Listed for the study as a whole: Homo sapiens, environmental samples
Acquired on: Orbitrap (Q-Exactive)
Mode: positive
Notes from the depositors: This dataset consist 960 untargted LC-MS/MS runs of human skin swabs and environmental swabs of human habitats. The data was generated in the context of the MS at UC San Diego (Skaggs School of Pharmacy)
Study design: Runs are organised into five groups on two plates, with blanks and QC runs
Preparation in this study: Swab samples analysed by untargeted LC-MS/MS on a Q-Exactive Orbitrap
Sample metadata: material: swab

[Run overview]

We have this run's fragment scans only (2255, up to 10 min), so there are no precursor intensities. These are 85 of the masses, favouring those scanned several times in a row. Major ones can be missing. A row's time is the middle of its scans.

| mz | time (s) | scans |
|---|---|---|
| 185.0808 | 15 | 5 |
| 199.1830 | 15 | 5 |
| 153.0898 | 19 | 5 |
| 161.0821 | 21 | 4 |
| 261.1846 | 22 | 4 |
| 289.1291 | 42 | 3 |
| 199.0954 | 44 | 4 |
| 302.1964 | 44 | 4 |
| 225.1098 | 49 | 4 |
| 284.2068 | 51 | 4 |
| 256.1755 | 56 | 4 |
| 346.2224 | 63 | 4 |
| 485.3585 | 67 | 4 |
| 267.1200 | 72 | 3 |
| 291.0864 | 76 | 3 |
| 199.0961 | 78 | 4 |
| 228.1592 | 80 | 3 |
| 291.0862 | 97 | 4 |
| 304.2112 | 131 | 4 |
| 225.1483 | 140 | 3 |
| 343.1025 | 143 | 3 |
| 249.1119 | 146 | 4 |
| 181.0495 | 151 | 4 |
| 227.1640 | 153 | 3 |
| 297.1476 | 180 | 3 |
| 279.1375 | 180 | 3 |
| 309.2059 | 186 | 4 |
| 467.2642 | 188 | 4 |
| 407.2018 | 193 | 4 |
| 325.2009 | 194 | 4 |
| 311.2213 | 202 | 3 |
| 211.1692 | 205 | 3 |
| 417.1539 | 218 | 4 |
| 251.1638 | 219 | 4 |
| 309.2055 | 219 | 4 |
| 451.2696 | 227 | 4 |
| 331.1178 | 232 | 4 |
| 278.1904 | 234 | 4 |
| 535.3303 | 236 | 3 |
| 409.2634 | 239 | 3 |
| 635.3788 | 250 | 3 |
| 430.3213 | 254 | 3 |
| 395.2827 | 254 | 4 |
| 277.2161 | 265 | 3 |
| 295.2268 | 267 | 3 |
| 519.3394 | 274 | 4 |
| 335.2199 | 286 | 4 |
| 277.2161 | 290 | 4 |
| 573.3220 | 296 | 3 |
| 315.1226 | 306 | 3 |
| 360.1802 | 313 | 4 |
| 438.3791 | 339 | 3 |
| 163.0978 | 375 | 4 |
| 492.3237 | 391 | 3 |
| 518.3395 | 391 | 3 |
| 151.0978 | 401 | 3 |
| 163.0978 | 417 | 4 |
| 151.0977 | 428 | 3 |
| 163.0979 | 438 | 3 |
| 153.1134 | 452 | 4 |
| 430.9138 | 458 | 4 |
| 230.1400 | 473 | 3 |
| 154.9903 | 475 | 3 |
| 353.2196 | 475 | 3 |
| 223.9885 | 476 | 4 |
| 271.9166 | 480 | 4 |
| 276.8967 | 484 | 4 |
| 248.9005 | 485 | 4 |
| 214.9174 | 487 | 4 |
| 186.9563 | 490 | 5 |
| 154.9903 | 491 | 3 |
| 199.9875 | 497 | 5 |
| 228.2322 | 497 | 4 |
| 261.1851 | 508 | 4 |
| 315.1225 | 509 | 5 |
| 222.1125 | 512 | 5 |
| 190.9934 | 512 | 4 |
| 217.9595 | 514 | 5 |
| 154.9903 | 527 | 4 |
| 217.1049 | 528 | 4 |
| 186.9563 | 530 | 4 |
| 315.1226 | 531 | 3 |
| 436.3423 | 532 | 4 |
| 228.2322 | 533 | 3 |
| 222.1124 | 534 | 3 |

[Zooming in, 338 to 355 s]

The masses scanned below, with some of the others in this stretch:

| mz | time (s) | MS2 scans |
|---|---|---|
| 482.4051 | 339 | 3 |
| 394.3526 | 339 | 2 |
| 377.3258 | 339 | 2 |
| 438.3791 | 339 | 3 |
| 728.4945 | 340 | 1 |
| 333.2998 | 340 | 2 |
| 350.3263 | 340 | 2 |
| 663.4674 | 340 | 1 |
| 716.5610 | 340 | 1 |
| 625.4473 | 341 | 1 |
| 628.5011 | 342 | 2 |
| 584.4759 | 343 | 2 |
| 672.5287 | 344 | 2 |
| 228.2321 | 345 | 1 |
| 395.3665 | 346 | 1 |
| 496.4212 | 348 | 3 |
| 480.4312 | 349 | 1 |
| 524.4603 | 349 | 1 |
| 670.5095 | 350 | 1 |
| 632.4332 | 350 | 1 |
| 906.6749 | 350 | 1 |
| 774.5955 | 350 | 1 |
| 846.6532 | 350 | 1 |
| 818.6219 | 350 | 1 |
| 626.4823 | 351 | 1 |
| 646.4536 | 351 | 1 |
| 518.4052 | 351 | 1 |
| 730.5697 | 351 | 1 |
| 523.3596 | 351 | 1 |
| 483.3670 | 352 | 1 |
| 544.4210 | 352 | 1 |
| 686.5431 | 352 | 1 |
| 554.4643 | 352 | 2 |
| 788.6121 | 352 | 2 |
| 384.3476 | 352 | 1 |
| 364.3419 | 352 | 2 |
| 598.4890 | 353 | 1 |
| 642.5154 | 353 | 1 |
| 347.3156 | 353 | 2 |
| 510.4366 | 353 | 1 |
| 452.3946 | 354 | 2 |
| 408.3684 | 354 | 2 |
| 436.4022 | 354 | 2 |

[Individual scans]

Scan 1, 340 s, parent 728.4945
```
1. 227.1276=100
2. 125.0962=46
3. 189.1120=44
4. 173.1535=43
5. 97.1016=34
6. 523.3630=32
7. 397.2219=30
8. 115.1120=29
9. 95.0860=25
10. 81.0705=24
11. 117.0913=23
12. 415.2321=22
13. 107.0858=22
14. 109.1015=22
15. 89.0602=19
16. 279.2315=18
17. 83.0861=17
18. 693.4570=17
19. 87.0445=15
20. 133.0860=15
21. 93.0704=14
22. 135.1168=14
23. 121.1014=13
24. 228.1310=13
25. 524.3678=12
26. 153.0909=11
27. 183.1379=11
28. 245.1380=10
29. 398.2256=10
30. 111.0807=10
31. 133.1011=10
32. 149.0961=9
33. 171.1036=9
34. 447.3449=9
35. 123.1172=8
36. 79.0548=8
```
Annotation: Ion formula probably C39H70NO11+.
Assigned peaks: 79.0548 = C6H7+ | 81.0705 = C6H9+ | 83.0861 = C6H11+ | 87.0445 = C4H7O2+ | 93.0704 = C7H9+ | 95.0860 = C7H11+ | 97.1016 = C7H13+ | 107.0858 = C8H11+ | 109.1015 = C8H13+ | 111.0807 = C7H11O+ | 115.1120 = C7H15O+ | 117.0913 = C6H13O2+ | 123.1172 = C9H15+ | 133.1011 = C10H13+ | 135.1168 = C10H15+ | 149.0961 = C10H13O+ | 153.0909 = C9H13O2+ | 173.1535 = C10H21O2+ | 183.1379 = C11H19O2+ | 189.1120 = C9H17O4+ | 227.1276 = C12H19O4+ | 245.1380 = C12H21O5+ | 279.2315 = C18H31O2+ | 397.2219 = C21H33O7+ | 415.2321 = C21H35O8+ | 523.3630 = C30H51O7+ | 693.4570 = C39H65O10+

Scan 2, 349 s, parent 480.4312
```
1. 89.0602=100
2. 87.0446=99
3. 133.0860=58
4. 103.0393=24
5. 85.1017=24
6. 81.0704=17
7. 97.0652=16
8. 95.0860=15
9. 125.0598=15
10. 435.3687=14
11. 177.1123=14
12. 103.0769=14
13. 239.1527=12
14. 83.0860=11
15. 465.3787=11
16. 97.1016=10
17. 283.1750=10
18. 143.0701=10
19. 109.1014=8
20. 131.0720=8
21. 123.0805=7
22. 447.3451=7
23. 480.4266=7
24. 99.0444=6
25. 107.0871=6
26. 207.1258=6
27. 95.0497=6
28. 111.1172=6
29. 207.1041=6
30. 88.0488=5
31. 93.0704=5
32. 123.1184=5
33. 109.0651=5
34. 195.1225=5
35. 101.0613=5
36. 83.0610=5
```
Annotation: By mass alone: 133.0860 C6H13O3+, 125.0598 C7H9O2+, 111.1172 C8H15+, 109.1014 C8H13+, 103.0393 C4H7O3+, 99.0444 C5H7O2+, 97.1016 C7H13+, 97.0652 C6H9O+, 95.0860 C7H11+, 95.0497 C6H7O+, 93.0704 C7H9+, 89.0602 C4H9O2+, 87.0446 C4H7O2+, 85.1017 C6H13+, 83.0860 C6H11+, 81.0704 C6H9+.

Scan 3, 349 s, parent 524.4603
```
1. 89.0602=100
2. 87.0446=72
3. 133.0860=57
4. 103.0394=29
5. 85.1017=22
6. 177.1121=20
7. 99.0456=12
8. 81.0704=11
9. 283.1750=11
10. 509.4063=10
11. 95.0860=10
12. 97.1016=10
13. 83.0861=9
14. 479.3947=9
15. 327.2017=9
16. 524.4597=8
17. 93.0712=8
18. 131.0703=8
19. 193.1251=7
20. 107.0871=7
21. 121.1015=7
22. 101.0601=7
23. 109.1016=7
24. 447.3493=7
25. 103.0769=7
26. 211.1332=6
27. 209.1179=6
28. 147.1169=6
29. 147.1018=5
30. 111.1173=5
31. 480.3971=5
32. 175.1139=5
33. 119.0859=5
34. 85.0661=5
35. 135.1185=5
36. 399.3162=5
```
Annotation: By mass alone: 147.1169 C11H15+, 147.1018 C7H15O3+, 133.0860 C6H13O3+, 131.0703 C6H11O3+, 119.0859 C9H11+, 111.1173 C8H15+, 109.1016 C8H13+, 103.0394 C4H7O3+, 101.0601 C5H9O2+, 97.1016 C7H13+, 95.0860 C7H11+, 89.0602 C4H9O2+, 87.0446 C4H7O2+, 85.1017 C6H13+, 83.0861 C6H11+, 81.0704 C6H9+.

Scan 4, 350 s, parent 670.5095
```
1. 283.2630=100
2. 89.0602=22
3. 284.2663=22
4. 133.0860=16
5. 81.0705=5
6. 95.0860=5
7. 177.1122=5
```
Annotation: Tentatively CCCCCCCCCCCCCCCC(=O)OCCOCCOCCOCCOCCOCCOCCOCCOCCO or a related isomer (C34H68O11, [M+NH4]+). Class: Fatty Acyls.
Assigned peaks: 81.0705 = C6H9+ | 89.0602 = C4H9O2+ | 95.0860 = C7H11+ | 133.0860 = C6H13O3+ | 177.1122 = C8H17O4+ | 283.2630 = C18H35O2+
Possible structures for C34H68O11 [M+NH4]+ (probability): 38% CCCCCCCCCCCCCCCC(=O)OCCOCCOCCOCCOCCOCCOCCOCCOCCO | 62% something else

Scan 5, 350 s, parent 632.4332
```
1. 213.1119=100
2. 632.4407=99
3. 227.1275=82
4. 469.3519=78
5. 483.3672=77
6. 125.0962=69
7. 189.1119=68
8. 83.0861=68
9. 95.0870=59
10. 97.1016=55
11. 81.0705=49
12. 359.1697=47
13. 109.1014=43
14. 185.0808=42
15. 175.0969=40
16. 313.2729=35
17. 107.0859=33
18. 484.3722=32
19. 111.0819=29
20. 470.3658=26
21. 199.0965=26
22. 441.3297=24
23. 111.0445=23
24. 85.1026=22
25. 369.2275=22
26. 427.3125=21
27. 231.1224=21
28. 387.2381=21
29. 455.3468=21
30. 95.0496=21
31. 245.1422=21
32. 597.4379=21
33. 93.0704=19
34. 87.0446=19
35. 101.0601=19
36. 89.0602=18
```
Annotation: Ion formula probably C33H62NO10+.
Assigned peaks: 81.0705 = C6H9+ | 83.0861 = C6H11+ | 87.0446 = C4H7O2+ | 89.0602 = C4H9O2+ | 93.0704 = C7H9+ | 95.0496 = C6H7O+ | 97.1016 = C7H13+ | 101.0601 = C5H9O2+ | 107.0859 = C8H11+ | 109.1014 = C8H13+ | 111.0445 = C6H7O2+ | 175.0969 = C8H15O4+ | 185.0808 = C9H13O4+ | 189.1119 = C9H17O4+ | 199.0965 = C10H15O4+ | 213.1119 = C11H17O4+ | 227.1275 = C12H19O4+ | 231.1224 = C11H19O5+ | 245.1422 = C15H19NO2+• | 359.1697 = C17H27O8+ | 369.2275 = C20H33O6+ | 387.2381 = C20H35O7+ | 469.3519 = C27H49O6+ | 470.3658 = C30H48NO3+ | 483.3672 = C28H51O6+ | 632.4407 = C33H62NO10+ (precursor)

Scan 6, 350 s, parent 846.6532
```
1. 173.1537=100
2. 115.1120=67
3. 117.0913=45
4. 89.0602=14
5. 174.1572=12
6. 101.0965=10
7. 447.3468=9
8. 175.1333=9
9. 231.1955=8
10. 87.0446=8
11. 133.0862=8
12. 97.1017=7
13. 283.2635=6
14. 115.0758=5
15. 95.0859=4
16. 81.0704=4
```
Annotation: Ion C43H92NO14+, likely [M+NH4]+ of C43H88O14; structure open. Class: Organooxygen compounds.
Assigned peaks: 81.0704 = C6H9+ | 87.0446 = C4H7O2+ | 89.0602 = C4H9O2+ | 95.0859 = C7H11+ | 97.1017 = C7H13+ | 101.0965 = C6H13O+ | 115.0758 = C6H11O2+ | 115.1120 = C7H15O+ | 117.0913 = C6H13O2+ | 133.0862 = C6H13O3+ | 173.1537 = C10H21O2+ | 175.1333 = C9H19O3+ | 231.1955 = C13H27O3+ | 283.2635 = C18H35O2+ | 447.3468 = C28H47O4+
Possible structures for C43H88O14 [M+NH4]+ (probability): 17% CCCCOCC(C)OCC(C)OCC(C)OCC(C)OCC(C)OCC(C)OCC(C)OCC(C)OCC(C)OCC(C)OCC(C)OCC(C)OCC(C)O (in silico) | 9% CCCCOC(C)COC(C)COC(C)COC(C)COC(C)COC(C)COC(C)COC(C)COC(C)COC(C)COC(C)COC(C)COC(C)CO | 74% something else

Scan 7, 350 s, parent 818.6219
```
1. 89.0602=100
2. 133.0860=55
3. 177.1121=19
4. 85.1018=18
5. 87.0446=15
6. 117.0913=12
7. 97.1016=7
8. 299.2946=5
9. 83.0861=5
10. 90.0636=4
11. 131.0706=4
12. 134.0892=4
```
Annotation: Ion C41H88NO14+, likely [M+NH4]+ of C41H84O14; structure open.
Assigned peaks: 83.0861 = C6H11+ | 85.1018 = C6H13+ | 87.0446 = C4H7O2+ | 89.0602 = C4H9O2+ | 97.1016 = C7H13+ | 117.0913 = C6H13O2+ | 131.0706 = C6H11O3+ | 133.0860 = C6H13O3+ | 177.1121 = C8H17O4+ | 299.2946 = C19H39O2+
Possible structures for C41H84O14 [M+NH4]+ (probability): 50% CCCCCCCCCCCCCCCOCCOCCOCCOCCOCCOCCOCCOCCOCCOCCOCCOCCOCCO | 50% something else

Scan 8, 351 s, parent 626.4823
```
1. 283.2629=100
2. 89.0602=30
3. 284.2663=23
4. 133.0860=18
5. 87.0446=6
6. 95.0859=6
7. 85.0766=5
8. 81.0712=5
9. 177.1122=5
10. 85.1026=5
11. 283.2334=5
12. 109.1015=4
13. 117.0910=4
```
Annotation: Ion formula probably C32H68NO10+.
Assigned peaks: 87.0446 = C4H7O2+ | 89.0602 = C4H9O2+ | 95.0859 = C7H11+ | 109.1015 = C8H13+ | 117.0910 = C6H13O2+ | 133.0860 = C6H13O3+ | 177.1122 = C8H17O4+ | 283.2629 = C18H35O2+
Possible structures for C32H64O10 [M+NH4]+ (probability): 49% CCCCCCCCCCCCCCCC(=O)OCCOCCOCCOCCOCCOCCOCCOCCO | 51% something else

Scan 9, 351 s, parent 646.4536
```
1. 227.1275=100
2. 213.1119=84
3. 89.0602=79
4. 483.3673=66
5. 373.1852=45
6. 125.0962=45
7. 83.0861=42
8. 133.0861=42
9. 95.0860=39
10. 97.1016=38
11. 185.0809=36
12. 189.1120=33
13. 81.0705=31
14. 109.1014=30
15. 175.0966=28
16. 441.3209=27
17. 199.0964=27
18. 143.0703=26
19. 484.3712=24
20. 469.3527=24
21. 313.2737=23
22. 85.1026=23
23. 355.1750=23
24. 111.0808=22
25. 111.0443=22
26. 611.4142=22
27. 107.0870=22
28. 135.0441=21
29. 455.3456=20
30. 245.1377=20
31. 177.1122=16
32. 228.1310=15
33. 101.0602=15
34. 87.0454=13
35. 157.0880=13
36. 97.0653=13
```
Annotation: Ion formula probably C34H64NO10+.
Assigned peaks: 81.0705 = C6H9+ | 83.0861 = C6H11+ | 95.0860 = C7H11+ | 97.0653 = C6H9O+ | 97.1016 = C7H13+ | 101.0602 = C5H9O2+ | 109.1014 = C8H13+ | 111.0443 = C6H7O2+ | 111.0808 = C7H11O+ | 135.0441 = C8H7O2+ | 143.0703 = C7H11O3+ | 157.0880 = C11H11N+• | 175.0966 = C8H15O4+ | 185.0809 = C9H13O4+ | 189.1120 = C9H17O4+ | 199.0964 = C10H15O4+ | 213.1119 = C11H17O4+ | 227.1275 = C12H19O4+ | 313.2737 = C19H37O3+ | 355.1750 = C18H27O7+ | 373.1852 = C18H29O8+ | 441.3209 = C25H45O6+ | 469.3527 = C27H49O6+ | 483.3673 = C28H51O6+ | 611.4142 = C34H59O9+

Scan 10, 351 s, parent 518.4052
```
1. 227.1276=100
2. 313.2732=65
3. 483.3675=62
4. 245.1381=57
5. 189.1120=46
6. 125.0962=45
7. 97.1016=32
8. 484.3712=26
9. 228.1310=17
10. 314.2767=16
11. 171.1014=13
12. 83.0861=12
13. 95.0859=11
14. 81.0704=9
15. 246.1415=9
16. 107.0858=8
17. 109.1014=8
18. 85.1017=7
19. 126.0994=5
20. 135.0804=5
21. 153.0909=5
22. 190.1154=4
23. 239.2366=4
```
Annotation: Ion formula probably C28H56NO7+.
Assigned peaks: 81.0704 = C6H9+ | 83.0861 = C6H11+ | 85.1017 = C6H13+ | 95.0859 = C7H11+ | 97.1016 = C7H13+ | 107.0858 = C8H11+ | 109.1014 = C8H13+ | 153.0909 = C9H13O2+ | 171.1014 = C9H15O3+ | 189.1120 = C9H17O4+ | 227.1276 = C12H19O4+ | 239.2366 = C16H31O+ | 245.1381 = C12H21O5+ | 313.2732 = C19H37O3+ | 483.3675 = C28H51O6+

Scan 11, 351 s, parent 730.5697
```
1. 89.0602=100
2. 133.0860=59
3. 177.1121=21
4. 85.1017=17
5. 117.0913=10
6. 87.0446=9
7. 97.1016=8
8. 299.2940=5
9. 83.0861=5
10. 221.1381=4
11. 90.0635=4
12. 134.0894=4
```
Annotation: Tentatively CCCCCCCCCCCCCCCOCCOCCOCCOCCOCCOCCOCCOCCOCCOCCOCCO or a related isomer (C37H76O12, [M+NH4]+). Class: Organooxygen compounds.
Assigned peaks: 83.0861 = C6H11+ | 85.1017 = C6H13+ | 87.0446 = C4H7O2+ | 89.0602 = C4H9O2+ | 97.1016 = C7H13+ | 117.0913 = C6H13O2+ | 133.0860 = C6H13O3+ | 177.1121 = C8H17O4+ | 221.1381 = C10H21O5+ | 299.2940 = C19H39O2+
Possible structures for C37H76O12 [M+NH4]+ (probability): 41% CCCCCCCCCCCCCCCOCCOCCOCCOCCOCCOCCOCCOCCOCCOCCOCCO | 59% something else

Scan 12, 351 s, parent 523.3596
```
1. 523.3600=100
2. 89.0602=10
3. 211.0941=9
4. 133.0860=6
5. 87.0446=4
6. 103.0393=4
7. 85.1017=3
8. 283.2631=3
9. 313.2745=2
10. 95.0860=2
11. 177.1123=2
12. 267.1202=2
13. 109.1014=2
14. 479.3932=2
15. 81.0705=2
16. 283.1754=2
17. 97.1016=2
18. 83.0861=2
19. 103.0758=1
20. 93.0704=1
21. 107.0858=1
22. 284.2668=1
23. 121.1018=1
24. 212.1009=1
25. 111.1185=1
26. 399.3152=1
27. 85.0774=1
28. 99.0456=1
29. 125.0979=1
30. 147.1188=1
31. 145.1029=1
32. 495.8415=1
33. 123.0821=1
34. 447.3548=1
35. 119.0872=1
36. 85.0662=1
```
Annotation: Ion formula probably C28H52NaO7+.
Assigned peaks: 81.0705 = C6H9+ | 83.0861 = C6H11+ | 85.1017 = C6H13+ | 87.0446 = C4H7O2+ | 93.0704 = C7H9+ | 95.0860 = C7H11+ | 97.1016 = C7H13+ | 103.0393 = C4H7O3+ | 103.0758 = C5H11O2+ | 107.0858 = C8H11+ | 109.1014 = C8H13+ | 211.0941 = C9H16NaO4+ | 267.1202 = C12H20NaO5+ | 283.1754 = C12H27O7+ | 283.2631 = C18H35O2+ | 313.2745 = C19H37O3+ | 523.3600 = C28H52NaO7+ (precursor)

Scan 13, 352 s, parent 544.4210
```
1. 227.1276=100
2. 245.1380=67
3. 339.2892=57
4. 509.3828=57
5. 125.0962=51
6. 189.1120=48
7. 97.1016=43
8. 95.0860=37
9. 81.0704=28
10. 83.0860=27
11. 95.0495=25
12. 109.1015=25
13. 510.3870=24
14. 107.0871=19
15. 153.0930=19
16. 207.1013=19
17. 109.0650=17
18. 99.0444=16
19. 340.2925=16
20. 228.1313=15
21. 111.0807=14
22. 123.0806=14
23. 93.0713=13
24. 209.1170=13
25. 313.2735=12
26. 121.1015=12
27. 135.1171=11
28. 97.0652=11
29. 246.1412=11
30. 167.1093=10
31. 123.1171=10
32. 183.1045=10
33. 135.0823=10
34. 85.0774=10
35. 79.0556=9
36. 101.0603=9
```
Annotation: Ion formula probably C30H58NO7+.
Assigned peaks: 81.0704 = C6H9+ | 83.0860 = C6H11+ | 95.0495 = C6H7O+ | 95.0860 = C7H11+ | 97.0652 = C6H9O+ | 97.1016 = C7H13+ | 99.0444 = C5H7O2+ | 101.0603 = C5H9O2+ | 109.0650 = C7H9O+ | 109.1015 = C8H13+ | 111.0807 = C7H11O+ | 123.1171 = C9H15+ | 135.1171 = C10H15+ | 189.1120 = C9H17O4+ | 207.1013 = C12H15O3+ | 209.1170 = C12H17O3+ | 227.1276 = C12H19O4+ | 245.1380 = C12H21O5+ | 313.2735 = C19H37O3+ | 339.2892 = C21H39O3+ | 509.3828 = C30H53O6+

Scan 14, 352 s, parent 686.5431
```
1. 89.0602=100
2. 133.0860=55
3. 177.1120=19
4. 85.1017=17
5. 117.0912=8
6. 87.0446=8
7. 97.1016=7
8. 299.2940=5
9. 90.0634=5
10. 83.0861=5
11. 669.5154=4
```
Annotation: Tentatively CCCCCCCCCCCCCCCOCCOCCOCCOCCOCCOCCOCCOCCOCCOCCO or a related isomer (C35H72O11, [M+NH4]+). Class: Organooxygen compounds.
Assigned peaks: 83.0861 = C6H11+ | 85.1017 = C6H13+ | 87.0446 = C4H7O2+ | 89.0602 = C4H9O2+ | 97.1016 = C7H13+ | 117.0912 = C6H13O2+ | 133.0860 = C6H13O3+ | 177.1120 = C8H17O4+ | 299.2940 = C19H39O2+ | 669.5154 = C35H73O11+

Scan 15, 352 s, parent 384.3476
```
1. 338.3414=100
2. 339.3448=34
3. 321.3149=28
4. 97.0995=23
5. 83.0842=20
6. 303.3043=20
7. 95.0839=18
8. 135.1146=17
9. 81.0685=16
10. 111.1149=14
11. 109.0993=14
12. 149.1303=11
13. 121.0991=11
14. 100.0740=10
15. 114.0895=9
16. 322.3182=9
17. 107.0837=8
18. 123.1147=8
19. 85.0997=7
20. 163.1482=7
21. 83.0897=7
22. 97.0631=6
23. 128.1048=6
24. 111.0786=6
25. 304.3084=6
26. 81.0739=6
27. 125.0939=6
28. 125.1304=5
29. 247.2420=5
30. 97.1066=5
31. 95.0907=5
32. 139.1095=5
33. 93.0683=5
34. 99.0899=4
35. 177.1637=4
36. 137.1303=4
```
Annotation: Ion formula C23H46NO3+; adduct and structure open. A better scan would help confirm this.

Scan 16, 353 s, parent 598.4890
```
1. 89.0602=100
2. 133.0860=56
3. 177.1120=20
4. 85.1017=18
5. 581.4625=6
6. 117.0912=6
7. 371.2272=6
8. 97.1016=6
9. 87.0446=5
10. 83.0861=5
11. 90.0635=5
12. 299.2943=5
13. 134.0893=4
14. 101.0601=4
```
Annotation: Tentatively CCCCCCCCCCCCCCCOCCOCCOCCOCCOCCOCCOCCOCCO or a related isomer (C31H64O9, [M+NH4]+). Class: Organooxygen compounds.
Assigned peaks: 83.0861 = C6H11+ | 85.1017 = C6H13+ | 87.0446 = C4H7O2+ | 97.1016 = C7H13+ | 101.0601 = C5H9O2+ | 117.0912 = C6H13O2+ | 299.2943 = C19H39O2+ | 371.2272 = C16H35O9+ | 581.4625 = C31H65O9+

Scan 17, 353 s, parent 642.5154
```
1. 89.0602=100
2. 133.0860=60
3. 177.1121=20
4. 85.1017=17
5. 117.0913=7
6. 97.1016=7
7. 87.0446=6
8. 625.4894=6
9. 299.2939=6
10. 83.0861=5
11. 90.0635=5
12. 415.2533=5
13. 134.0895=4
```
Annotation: Tentatively CCCCCCCCCCCCCCCOCCOCCOCCOCCOCCOCCOCCOCCOCCO or a related isomer (C33H68O10, [M+NH4]+). Class: Organooxygen compounds.
Assigned peaks: 83.0861 = C6H11+ | 85.1017 = C6H13+ | 87.0446 = C4H7O2+ | 89.0602 = C4H9O2+ | 97.1016 = C7H13+ | 117.0913 = C6H13O2+ | 133.0860 = C6H13O3+ | 177.1121 = C8H17O4+ | 299.2939 = C19H39O2+ | 415.2533 = C18H39O10+ | 625.4894 = C33H69O10+

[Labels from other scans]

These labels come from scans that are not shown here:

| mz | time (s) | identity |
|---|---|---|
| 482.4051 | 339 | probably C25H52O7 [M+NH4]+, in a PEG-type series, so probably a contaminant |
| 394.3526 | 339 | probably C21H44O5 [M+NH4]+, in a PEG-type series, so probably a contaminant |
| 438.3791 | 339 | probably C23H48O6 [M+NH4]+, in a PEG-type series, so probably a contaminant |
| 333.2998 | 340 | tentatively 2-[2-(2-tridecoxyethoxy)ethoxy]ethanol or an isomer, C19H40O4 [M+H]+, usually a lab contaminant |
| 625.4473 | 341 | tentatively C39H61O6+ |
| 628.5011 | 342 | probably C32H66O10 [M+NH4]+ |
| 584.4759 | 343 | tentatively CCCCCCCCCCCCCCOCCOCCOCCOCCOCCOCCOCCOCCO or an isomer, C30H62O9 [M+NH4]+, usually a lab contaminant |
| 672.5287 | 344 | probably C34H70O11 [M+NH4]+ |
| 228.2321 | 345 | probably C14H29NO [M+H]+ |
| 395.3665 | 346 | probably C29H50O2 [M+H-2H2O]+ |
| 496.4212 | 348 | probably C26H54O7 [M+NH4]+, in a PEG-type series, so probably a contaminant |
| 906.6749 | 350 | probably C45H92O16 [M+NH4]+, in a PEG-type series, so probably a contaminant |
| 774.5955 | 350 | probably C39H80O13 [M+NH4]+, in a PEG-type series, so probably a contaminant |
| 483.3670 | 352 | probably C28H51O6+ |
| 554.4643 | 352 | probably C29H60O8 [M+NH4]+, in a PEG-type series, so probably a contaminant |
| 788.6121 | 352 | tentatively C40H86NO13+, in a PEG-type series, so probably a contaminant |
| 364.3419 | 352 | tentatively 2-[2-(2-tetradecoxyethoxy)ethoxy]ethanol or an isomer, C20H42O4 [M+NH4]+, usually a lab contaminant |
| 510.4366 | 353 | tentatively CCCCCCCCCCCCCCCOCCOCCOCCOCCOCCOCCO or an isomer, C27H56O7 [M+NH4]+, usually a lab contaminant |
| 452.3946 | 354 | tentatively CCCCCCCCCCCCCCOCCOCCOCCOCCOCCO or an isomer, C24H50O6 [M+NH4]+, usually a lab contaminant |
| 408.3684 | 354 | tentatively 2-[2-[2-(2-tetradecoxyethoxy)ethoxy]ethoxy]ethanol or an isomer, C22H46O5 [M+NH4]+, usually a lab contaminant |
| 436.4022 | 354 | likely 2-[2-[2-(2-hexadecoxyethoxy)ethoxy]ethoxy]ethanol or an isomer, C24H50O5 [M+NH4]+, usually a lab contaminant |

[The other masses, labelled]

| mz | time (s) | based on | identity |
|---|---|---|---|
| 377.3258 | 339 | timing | probably [M+H]+ of the molecule that gives 394.3526 (C21H44O5), in a PEG-type series, so probably a contaminant |
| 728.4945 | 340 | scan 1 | tentatively C39H70NO11+ |
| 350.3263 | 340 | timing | probably [M+NH4]+ of the molecule that gives 333.2998 (tentatively 2-[2-(2-tridecoxyethoxy)ethoxy]ethanol or an isomer), usually a lab contaminant |
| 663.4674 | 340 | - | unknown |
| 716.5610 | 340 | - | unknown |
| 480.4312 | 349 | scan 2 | unknown |
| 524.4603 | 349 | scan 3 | unknown |
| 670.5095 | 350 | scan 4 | tentatively CCCCCCCCCCCCCCCC(=O)OCCOCCOCCOCCOCCOCCOCCOCCOCCO or an isomer, C34H68O11 [M+NH4]+, usually a lab contaminant |
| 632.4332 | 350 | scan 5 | tentatively C33H62NO10+ |
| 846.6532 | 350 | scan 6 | probably C43H88O14 [M+NH4]+ |
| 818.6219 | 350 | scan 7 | probably C41H84O14 [M+NH4]+, in a PEG-type series, so probably a contaminant |
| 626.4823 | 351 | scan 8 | tentatively C32H68NO10+ |
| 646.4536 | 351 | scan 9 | tentatively C34H64NO10+ |
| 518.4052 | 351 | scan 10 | tentatively C28H56NO7+ |
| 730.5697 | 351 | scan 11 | tentatively CCCCCCCCCCCCCCCOCCOCCOCCOCCOCCOCCOCCOCCOCCOCCOCCO or an isomer, C37H76O12 [M+NH4]+, usually a lab contaminant |
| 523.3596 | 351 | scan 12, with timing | tentatively C28H52NaO7+, though it may just be [M+2Na-H]+ of the molecule that gives 496.4212 (C26H54O7) |
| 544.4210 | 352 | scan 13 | tentatively C30H58NO7+ |
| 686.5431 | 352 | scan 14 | tentatively CCCCCCCCCCCCCCCOCCOCCOCCOCCOCCOCCOCCOCCOCCOCCO or an isomer, C35H72O11 [M+NH4]+, usually a lab contaminant |
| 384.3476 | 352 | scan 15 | probably C23H46NO3+ |
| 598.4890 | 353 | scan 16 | tentatively CCCCCCCCCCCCCCCOCCOCCOCCOCCOCCOCCOCCOCCO or an isomer, C31H64O9 [M+NH4]+, usually a lab contaminant |
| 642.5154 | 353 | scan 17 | tentatively CCCCCCCCCCCCCCCOCCOCCOCCOCCOCCOCCOCCOCCOCCO or an isomer, C33H68O10 [M+NH4]+, usually a lab contaminant |
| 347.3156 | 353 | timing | probably [M+H]+ of the molecule that gives 364.3419 (tentatively 2-[2-(2-tetradecoxyethoxy)ethoxy]ethanol or an isomer), usually a lab contaminant |

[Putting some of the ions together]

- At 339 s, 2 masses probably come from one molecule, C21H44O5, in a PEG-type series, so probably a contaminant: 394.3526 [M+NH4]+ and 377.3258 [M+H]+.
- At 340 s, 2 masses probably come from one molecule, tentatively 2-[2-(2-tridecoxyethoxy)ethoxy]ethanol or an isomer (C19H40O4), usually a lab contaminant: 333.2998 [M+H]+ and 350.3263 [M+NH4]+.
- At 352 s, 2 masses probably come from one molecule, tentatively 2-[2-(2-tetradecoxyethoxy)ethoxy]ethanol or an isomer (C20H42O4), usually a lab contaminant: 364.3419 [M+NH4]+ and 347.3156 [M+H]+.